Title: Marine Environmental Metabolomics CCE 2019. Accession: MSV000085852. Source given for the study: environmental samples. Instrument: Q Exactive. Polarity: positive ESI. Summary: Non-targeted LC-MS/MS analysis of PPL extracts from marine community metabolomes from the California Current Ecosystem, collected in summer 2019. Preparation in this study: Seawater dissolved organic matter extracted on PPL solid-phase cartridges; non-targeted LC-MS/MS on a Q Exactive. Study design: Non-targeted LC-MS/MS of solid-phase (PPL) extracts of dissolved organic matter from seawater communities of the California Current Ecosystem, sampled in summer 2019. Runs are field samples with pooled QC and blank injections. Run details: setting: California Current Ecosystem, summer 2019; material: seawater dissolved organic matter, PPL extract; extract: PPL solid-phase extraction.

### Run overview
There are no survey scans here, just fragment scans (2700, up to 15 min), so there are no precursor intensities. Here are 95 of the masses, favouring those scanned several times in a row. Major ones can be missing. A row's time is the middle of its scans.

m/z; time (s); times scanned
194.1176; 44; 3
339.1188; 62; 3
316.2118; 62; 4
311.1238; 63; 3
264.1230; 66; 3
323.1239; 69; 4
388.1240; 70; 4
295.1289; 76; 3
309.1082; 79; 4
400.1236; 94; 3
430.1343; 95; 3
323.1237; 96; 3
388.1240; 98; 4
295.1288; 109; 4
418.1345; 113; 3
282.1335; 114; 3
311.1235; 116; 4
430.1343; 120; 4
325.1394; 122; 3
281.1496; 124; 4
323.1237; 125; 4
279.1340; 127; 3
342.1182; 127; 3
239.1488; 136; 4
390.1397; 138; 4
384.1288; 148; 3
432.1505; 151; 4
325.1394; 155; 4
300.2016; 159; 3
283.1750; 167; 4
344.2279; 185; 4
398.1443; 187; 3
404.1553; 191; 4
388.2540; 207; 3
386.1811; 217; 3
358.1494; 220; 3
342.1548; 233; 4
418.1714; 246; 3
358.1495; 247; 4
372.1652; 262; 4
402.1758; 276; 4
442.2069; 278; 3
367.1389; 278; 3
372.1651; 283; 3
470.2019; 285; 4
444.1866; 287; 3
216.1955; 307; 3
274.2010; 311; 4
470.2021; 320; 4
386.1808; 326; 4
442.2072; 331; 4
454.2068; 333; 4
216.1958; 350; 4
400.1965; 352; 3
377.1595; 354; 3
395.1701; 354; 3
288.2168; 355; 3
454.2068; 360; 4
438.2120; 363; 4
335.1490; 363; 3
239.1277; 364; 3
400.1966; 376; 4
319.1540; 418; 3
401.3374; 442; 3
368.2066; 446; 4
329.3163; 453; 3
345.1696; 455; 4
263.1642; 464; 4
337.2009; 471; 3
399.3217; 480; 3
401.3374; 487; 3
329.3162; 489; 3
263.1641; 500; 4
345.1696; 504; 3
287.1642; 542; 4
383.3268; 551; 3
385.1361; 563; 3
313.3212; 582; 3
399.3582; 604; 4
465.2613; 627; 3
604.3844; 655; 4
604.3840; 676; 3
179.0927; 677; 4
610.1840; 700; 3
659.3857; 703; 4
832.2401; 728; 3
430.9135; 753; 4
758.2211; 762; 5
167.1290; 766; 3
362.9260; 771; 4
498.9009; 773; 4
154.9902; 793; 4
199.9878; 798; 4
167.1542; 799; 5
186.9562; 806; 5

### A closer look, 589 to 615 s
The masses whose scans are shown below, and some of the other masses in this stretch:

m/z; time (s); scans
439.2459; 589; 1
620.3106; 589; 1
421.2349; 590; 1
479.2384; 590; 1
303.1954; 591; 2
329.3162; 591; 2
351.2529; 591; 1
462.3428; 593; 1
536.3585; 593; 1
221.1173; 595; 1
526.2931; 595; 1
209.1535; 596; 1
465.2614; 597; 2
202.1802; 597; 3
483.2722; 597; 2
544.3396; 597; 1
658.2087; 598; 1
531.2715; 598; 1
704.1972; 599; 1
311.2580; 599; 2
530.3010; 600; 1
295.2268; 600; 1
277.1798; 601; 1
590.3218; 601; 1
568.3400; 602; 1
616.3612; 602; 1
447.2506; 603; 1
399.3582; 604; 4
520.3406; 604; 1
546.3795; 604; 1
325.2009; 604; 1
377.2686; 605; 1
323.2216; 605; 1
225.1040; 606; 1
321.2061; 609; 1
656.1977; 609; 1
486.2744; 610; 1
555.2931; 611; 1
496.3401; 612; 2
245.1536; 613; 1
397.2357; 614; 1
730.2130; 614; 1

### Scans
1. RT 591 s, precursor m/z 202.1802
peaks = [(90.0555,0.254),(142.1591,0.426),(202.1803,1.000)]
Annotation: C11H24NO2+; most likely C11H23NO2 as [M+H]+. No structure assigned. Estimated probability 0.97.
Peak assignments: 90.0555 C3H8NO2+; 142.1591 C9H20N+; 202.1803 precursor

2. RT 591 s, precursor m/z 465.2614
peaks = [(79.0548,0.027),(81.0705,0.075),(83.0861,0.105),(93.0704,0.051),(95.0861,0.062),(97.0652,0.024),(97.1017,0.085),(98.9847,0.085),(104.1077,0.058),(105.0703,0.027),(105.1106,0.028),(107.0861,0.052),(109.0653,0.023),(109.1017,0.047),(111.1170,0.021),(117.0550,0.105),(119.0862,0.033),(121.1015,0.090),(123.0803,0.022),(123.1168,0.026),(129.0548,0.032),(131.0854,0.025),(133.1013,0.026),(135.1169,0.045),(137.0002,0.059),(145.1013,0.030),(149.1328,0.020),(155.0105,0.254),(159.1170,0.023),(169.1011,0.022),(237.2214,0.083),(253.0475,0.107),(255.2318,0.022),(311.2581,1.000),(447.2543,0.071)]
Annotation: Ion formula probably C22H42O8P+. Estimated probability 0.81.
Peak assignments: 81.0705 C6H9+; 83.0861 C6H11+; 93.0704 C7H9+; 95.0861 C7H11+; 97.1017 C7H13+; 98.9847 H4O4P+; 107.0861 C8H11+; 109.1017 C8H13+; 117.0550 C5H9O3+; 121.1015 C9H13+; 135.1169 C10H15+; 137.0002 C3H6O4P+; 155.0105 C3H8O5P+; 237.2214 C16H29O+; 253.0475 C8H14O7P+; 311.2581 C19H35O3+

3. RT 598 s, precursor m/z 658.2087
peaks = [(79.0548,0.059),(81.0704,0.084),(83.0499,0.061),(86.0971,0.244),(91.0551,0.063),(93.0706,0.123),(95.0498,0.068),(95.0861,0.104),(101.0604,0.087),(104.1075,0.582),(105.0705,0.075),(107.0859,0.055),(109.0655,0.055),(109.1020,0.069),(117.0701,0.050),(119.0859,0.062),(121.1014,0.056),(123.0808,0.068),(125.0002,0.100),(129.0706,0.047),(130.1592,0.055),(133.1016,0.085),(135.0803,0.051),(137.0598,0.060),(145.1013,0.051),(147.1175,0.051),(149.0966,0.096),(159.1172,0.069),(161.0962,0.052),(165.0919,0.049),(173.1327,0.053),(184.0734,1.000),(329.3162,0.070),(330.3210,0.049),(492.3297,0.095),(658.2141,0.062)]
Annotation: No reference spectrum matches. No confident formula. Low-mass fragments fit 173.1327 C13H17+, 161.0962 C11H13O+, 159.1172 C12H15+, 149.0966 C10H13O+, 147.1175 C11H15+, 133.1016 C10H13+, 130.1592 C8H20N+, 123.0808 C8H11O+, 121.1014 C9H13+, 119.0859 C9H11+, 117.0701 C9H9+, 109.1020 C8H13+, 109.0655 C7H9O+, 107.0859 C8H11+, 105.0705 C8H9+, 104.1075 C5H14NO+, 101.0604 C5H9O2+, 95.0861 C7H11+, 95.0498 C6H7O+, 93.0706 C7H9+, 91.0551 C7H7+, 86.0971 C5H12N+, 83.0499 C5H7O+, 81.0704 C6H9+, 79.0548 C6H7+.

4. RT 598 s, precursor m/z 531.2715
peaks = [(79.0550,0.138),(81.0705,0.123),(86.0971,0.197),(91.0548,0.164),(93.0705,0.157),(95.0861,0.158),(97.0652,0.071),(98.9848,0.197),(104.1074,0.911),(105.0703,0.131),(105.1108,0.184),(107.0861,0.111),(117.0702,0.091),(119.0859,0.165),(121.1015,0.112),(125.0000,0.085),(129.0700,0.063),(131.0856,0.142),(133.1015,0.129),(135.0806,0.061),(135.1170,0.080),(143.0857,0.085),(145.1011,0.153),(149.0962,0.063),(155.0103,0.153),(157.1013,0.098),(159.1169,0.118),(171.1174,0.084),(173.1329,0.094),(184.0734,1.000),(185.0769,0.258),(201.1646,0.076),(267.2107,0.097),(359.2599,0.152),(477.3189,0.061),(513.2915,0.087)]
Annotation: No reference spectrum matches. No confident formula. Low-mass fragments fit 173.1329 C13H17+, 171.1174 C13H15+, 159.1169 C12H15+, 157.1013 C12H13+, 149.0962 C10H13O+, 143.0857 C11H11+, 135.1170 C10H15+, 135.0806 C9H11O+, 133.1015 C10H13+, 131.0856 C10H11+, 129.0700 C10H9+, 121.1015 C9H13+, 119.0859 C9H11+, 117.0702 C9H9+, 107.0861 C8H11+, 105.0703 C8H9+, 104.1074 C5H14NO+, 97.0652 C6H9O+, 95.0861 C7H11+, 93.0705 C7H9+, 91.0548 C7H7+, 86.0971 C5H12N+, 81.0705 C6H9+, 79.0550 C6H7+.

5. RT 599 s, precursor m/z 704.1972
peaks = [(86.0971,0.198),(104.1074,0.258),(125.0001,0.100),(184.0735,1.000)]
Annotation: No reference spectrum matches. No confident formula. Low-mass fragments fit 104.1074 C5H14NO+, 86.0971 C5H12N+.

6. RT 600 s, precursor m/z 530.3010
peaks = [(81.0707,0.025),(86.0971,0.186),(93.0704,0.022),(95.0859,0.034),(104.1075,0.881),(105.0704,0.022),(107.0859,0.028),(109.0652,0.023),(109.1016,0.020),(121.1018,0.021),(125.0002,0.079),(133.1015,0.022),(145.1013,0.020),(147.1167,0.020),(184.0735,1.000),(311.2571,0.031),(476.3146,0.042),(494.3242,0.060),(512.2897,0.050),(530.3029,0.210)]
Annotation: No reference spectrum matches. No confident formula. Low-mass fragments fit 104.1075 C5H14NO+, 86.0971 C5H12N+.

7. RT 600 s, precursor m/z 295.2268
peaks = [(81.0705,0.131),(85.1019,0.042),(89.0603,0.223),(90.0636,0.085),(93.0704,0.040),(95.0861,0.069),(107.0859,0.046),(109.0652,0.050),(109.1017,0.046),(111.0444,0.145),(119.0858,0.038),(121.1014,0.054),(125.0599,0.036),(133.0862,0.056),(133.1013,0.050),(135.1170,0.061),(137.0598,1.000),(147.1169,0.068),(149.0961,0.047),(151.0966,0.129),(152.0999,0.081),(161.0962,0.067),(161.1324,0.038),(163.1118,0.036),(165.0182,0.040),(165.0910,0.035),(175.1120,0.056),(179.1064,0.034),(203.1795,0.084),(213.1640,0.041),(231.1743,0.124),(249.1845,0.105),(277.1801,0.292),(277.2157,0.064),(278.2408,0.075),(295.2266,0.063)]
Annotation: C18H31O3+; most likely C18H30O3 as [M+H]+. No structure assigned. Estimated probability 0.84.
Candidates for C18H30O3 [M+H]+, with the chance of each: 7% 4-(11-hydroxyundecyl)-2-methoxyphenol, COc1cc(CCCCCCCCCCCO)ccc1O; 4% CCCCCCCCCCOCc1ccc(O)c(OC)c1 (in silico); 3% CCCCCCCCCC(O)Cc1ccc(O)c(OC)c1 (in silico); 86% something else
Peak assignments: 81.0705 C6H9+; 85.1019 C6H13+; 95.0861 C7H11+; 107.0859 C8H11+; 109.0652 C7H9O+; 109.1017 C8H13+; 111.0444 C6H7O2+; 121.1014 C9H13+; 133.1013 C10H13+; 135.1170 C10H15+; 137.0598 C8H9O2+; 147.1169 C11H15+; 149.0961 C10H13O+; 161.0962 C11H13O+; 203.1795 C15H23+; 213.1640 C16H21+; 231.1743 C16H23O+; 295.2266 precursor

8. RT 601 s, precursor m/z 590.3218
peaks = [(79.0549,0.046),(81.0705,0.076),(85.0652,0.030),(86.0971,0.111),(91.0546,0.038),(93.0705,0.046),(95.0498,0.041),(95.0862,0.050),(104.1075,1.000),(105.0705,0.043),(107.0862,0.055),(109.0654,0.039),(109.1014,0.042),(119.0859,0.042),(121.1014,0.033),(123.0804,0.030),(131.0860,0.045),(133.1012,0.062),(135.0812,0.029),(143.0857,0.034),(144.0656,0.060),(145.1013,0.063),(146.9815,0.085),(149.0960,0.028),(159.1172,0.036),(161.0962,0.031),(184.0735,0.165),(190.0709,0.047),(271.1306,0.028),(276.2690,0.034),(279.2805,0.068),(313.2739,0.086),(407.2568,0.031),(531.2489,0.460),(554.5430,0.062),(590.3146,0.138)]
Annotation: A weak lead: LPC 22:6, C30H50NO7P, [M+Na]+. Estimated probability 0.65.
Peak assignments: 79.0549 C6H7+; 81.0705 C6H9+; 86.0971 C5H12N+; 93.0705 C7H9+; 95.0498 C6H7O+; 95.0862 C7H11+; 104.1075 C5H14NO+; 105.0705 C8H9+; 107.0862 C8H11+; 109.1014 C8H13+; 119.0859 C9H11+; 131.0860 C10H11+; 133.1012 C10H13+; 144.0656 C6H10NO3+; 146.9815 C2H5NaO4P+; 313.2739 C19H37O3+; 531.2489 C27H41NaO7P+

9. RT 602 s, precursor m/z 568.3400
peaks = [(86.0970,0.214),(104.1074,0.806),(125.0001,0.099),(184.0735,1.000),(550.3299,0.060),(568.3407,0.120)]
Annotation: Elutes with scan 8, and together they fit one molecule, C30H50NO7P, as [M+Na]+ there and [M+H]+ here. Fragments are those of a lysophosphatidylcholine. Mass fits LPC 22:6, C30H50NO7P, as [M+H]+. The chain is known only by its carbons and double bonds.
Peak assignments: 86.0970 C5H12N+; 104.1074 C5H14NO+; 125.0001 C2H6O4P+; 184.0735 C5H15NO4P+; 550.3299 C30H49NO6P+; 568.3407 precursor

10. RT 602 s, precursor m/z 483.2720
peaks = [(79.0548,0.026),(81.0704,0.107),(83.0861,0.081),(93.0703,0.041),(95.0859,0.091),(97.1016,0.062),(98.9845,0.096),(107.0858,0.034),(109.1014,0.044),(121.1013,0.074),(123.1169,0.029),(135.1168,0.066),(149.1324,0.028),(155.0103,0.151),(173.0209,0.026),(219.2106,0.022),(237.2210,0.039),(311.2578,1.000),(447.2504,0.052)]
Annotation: Ion formula C22H44O9P+; adduct and structure open.

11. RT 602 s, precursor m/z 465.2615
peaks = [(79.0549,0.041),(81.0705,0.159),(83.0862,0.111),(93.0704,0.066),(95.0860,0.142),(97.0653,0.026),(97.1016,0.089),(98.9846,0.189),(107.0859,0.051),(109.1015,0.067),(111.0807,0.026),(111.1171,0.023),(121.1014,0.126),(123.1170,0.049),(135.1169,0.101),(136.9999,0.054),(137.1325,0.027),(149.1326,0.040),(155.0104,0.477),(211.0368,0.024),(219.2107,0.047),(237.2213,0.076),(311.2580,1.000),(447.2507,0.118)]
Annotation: Ion formula probably C22H42O8P+. Estimated probability 0.81.
Peak assignments: 79.0549 C6H7+; 81.0705 C6H9+; 83.0862 C6H11+; 93.0704 C7H9+; 95.0860 C7H11+; 97.1016 C7H13+; 98.9846 H4O4P+; 107.0859 C8H11+; 109.1015 C8H13+; 121.1014 C9H13+; 123.1170 C9H15+; 135.1169 C10H15+; 136.9999 C3H6O4P+; 149.1326 C11H17+; 155.0104 C3H8O5P+; 219.2107 C16H27+; 237.2213 C16H29O+; 447.2507 C22H40O7P+

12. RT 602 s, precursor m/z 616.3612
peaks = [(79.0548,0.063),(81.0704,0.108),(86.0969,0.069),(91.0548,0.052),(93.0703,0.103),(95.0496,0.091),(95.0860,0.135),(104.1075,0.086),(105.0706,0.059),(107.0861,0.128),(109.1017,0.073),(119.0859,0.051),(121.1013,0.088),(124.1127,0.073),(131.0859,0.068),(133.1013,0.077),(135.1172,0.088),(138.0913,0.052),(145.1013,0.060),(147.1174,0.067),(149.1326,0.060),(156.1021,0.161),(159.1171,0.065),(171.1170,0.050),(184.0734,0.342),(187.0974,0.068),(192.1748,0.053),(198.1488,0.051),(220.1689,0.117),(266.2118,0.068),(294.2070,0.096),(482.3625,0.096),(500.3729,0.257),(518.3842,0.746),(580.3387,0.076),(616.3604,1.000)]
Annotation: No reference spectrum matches. Tentative formulas, best first: C31H55NO9P+ 0.87. Top candidate: [M+H]+ of C31H54NO9P. If C31H55NO9P+: fragment formulas: 518.3842 C31H52NO5+, 294.2070 C17H28NO3+, 266.2118 C16H28NO2+, 198.1488 C11H20NO2+, 192.1748 C13H22N+, 187.0974 C9H15O4+, 184.0734 C5H15NO4P+, 171.1170 C13H15+, 159.1171 C12H15+, 156.1021 C8H14NO2+, 149.1326 C11H17+, 147.1174 C11H15+, 138.0913 C8H12NO+, 135.1172 C10H15+, 133.1013 C10H13+, 131.0859 C10H11+, 124.1127 C8H14N+, 121.1013 C9H13+, 119.0859 C9H11+, 109.1017 C8H13+, 107.0861 C8H11+, 105.0706 C8H9+, 104.1075 C5H14NO+, 95.0860 C7H11+, 95.0496 C6H7O+, 93.0703 C7H9+, 91.0548 C7H7+, 86.0969 C5H12N+, 81.0704 C6H9+, 79.0548 C6H7+.

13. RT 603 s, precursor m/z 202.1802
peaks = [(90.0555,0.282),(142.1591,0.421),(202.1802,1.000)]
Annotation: C11H24NO2+; most likely C11H23NO2 as [M+H]+. No structure assigned. Estimated probability 0.97. Class: Carboxylic acids and derivatives.
Peak assignments: 90.0555 C3H8NO2+; 142.1591 C9H20N+; 202.1802 precursor

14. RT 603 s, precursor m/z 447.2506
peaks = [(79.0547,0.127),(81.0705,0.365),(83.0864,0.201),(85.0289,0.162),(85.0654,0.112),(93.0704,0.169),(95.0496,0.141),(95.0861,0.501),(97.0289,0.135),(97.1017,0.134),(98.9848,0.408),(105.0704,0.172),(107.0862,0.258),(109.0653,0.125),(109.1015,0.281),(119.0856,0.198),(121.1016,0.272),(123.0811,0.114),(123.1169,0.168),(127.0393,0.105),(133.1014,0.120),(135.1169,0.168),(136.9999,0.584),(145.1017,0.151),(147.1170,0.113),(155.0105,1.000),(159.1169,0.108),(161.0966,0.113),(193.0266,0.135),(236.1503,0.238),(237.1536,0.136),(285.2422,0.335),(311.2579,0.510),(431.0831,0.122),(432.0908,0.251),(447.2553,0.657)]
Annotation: Ion formula probably C22H40O7P+. Estimated probability 0.51.
Peak assignments: 79.0547 C6H7+; 81.0705 C6H9+; 83.0864 C6H11+; 85.0289 C4H5O2+; 85.0654 C5H9O+; 93.0704 C7H9+; 95.0496 C6H7O+; 95.0861 C7H11+; 97.0289 C5H5O2+; 97.1017 C7H13+; 98.9848 H4O4P+; 105.0704 C8H9+; 107.0862 C8H11+; 109.0653 C7H9O+; 109.1015 C8H13+; 119.0856 C9H11+; 121.1016 C9H13+; 123.0811 C8H11O+; 123.1169 C9H15+; 127.0393 C6H7O3+; 133.1014 C10H13+; 135.1169 C10H15+; 136.9999 C3H6O4P+; 147.1170 C11H15+; 155.0105 C3H8O5P+; 159.1169 C12H15+; 161.0966 C11H13O+; 193.0266 C6H10O5P+; 447.2553 precursor

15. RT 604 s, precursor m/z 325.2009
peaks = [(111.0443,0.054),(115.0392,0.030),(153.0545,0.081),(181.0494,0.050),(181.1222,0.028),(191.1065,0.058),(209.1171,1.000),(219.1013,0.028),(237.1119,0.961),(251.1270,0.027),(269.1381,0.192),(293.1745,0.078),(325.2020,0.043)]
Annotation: C18H29O5+; most likely C18H28O5 as [M+H]+. No structure assigned.

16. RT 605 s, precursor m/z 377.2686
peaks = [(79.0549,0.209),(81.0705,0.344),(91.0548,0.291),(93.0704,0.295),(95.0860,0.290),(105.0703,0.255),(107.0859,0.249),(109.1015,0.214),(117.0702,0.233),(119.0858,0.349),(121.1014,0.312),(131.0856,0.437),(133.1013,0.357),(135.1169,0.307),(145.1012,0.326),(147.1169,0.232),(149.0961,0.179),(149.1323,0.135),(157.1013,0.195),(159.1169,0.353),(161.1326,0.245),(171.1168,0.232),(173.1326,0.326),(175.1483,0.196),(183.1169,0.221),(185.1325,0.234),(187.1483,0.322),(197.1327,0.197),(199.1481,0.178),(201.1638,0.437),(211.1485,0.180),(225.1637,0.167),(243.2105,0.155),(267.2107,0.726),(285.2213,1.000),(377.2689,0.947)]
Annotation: Ion formula C23H37O4+; adduct and structure open. Estimated probability 1.00.
Peak assignments: 79.0549 C6H7+; 81.0705 C6H9+; 91.0548 C7H7+; 93.0704 C7H9+; 95.0860 C7H11+; 105.0703 C8H9+; 107.0859 C8H11+; 109.1015 C8H13+; 117.0702 C9H9+; 119.0858 C9H11+; 121.1014 C9H13+; 131.0856 C10H11+; 133.1013 C10H13+; 135.1169 C10H15+; 147.1169 C11H15+; 149.0961 C10H13O+; 149.1323 C11H17+; 157.1013 C12H13+; 159.1169 C12H15+; 161.1326 C12H17+; 171.1168 C13H15+; 173.1326 C13H17+; 175.1483 C13H19+; 183.1169 C14H15+; 185.1325 C14H17+; 187.1483 C14H19+; 197.1327 C15H17+; 199.1481 C15H19+; 201.1638 C15H21+; 377.2689 precursor

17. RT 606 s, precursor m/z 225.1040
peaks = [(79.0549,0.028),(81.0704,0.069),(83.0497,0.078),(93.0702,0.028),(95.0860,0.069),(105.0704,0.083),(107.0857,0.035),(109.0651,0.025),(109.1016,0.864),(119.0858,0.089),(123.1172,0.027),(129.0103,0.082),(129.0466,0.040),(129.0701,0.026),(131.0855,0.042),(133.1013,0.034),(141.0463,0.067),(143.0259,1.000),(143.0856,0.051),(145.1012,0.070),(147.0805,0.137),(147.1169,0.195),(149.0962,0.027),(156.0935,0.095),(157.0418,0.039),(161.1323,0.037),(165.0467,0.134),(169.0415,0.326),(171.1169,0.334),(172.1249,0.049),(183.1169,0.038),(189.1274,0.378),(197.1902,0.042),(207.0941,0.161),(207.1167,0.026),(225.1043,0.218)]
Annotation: C13H18ClO+; most likely C13H17ClO as [M+H]+. No structure assigned. Estimated probability 0.79.
Peak assignments: 81.0704 C6H9+; 83.0497 C5H7O+; 95.0860 C7H11+; 105.0704 C8H9+; 109.1016 C8H13+; 119.0858 C9H11+; 129.0103 C6H6ClO+; 129.0466 C7H10Cl+; 131.0855 C10H11+; 141.0463 C8H10Cl+; 143.0259 C7H8ClO+; 143.0856 C11H11+; 147.0805 C10H11O+; 147.1169 C11H15+; 165.0467 C10H10Cl+; 169.0415 C9H10ClO+; 171.1169 C13H15+; 189.1274 C13H17O+; 207.0941 C13H16Cl+; 225.1043 precursor

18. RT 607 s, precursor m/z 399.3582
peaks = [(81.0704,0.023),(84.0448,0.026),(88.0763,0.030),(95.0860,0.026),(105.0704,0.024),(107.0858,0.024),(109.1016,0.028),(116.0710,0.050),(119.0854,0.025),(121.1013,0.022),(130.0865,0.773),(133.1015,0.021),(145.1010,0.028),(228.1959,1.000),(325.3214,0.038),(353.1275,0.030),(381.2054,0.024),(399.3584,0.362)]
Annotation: C23H47N2O3+; most likely C23H46N2O3 as [M+H]+. No structure assigned. Estimated probability 0.90.
Peak assignments: 116.0710 C5H10NO2+; 130.0865 C6H12NO2+; 228.1959 C13H26NO2+; 399.3584 precursor

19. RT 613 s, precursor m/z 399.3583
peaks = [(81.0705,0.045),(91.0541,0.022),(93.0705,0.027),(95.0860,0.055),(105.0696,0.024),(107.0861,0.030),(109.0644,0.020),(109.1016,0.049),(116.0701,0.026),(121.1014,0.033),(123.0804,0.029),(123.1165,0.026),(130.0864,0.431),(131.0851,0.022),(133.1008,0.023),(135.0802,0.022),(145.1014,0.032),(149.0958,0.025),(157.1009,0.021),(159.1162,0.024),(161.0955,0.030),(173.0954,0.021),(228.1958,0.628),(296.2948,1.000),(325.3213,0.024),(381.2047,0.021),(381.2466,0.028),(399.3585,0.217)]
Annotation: Ion formula C23H47N2O3+; adduct and structure open. Estimated probability 0.99. Class: Carboxylic acids and derivatives.
Peak assignments: 81.0705 C6H9+; 95.0860 C7H11+; 109.1016 C8H13+; 130.0864 C6H12NO2+; 228.1958 C13H26NO2+; 399.3585 precursor

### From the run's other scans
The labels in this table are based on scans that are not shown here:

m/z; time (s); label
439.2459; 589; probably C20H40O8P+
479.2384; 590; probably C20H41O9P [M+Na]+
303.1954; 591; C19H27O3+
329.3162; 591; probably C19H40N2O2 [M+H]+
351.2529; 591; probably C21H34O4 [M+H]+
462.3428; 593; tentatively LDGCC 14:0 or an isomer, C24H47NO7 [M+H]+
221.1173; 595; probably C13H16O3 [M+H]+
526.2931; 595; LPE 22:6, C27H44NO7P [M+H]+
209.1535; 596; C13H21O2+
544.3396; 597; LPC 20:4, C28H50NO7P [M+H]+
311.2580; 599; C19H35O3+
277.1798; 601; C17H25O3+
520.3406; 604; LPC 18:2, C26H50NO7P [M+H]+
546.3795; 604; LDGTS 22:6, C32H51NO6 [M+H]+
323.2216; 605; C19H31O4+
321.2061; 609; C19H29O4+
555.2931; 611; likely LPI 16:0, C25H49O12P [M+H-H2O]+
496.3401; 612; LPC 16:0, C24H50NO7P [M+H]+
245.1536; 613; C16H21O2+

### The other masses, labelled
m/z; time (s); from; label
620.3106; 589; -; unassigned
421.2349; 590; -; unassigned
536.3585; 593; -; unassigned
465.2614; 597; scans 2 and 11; tentatively C22H42O8P+
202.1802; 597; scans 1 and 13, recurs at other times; probably C11H23NO2 [M+H]+ (perhaps background, or a peak's tail)
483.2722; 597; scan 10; probably C22H44O9P+
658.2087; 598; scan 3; unassigned
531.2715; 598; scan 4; unassigned
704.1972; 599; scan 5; unassigned
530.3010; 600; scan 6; unassigned
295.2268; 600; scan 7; probably C18H30O3 [M+H]+
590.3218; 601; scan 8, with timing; probably [M+Na]+ of the molecule that gives 568.3400 (LPC 22:6)
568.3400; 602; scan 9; LPC 22:6, C30H50NO7P [M+H]+
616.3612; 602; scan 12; unassigned
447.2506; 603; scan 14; tentatively C22H40O7P+
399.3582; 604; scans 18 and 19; probably C23H46N2O3 [M+H]+
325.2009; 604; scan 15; probably C18H28O5 [M+H]+
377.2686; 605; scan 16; C23H37O4+
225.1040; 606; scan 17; probably C13H17ClO [M+H]+
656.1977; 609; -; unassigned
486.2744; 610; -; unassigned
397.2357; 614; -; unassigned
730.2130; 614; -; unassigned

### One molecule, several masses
- At 602 s, 2 masses probably come from one molecule, LPC 22:6 (C30H50NO7P): 568.3400 [M+H]+ and 590.3218 [M+Na]+.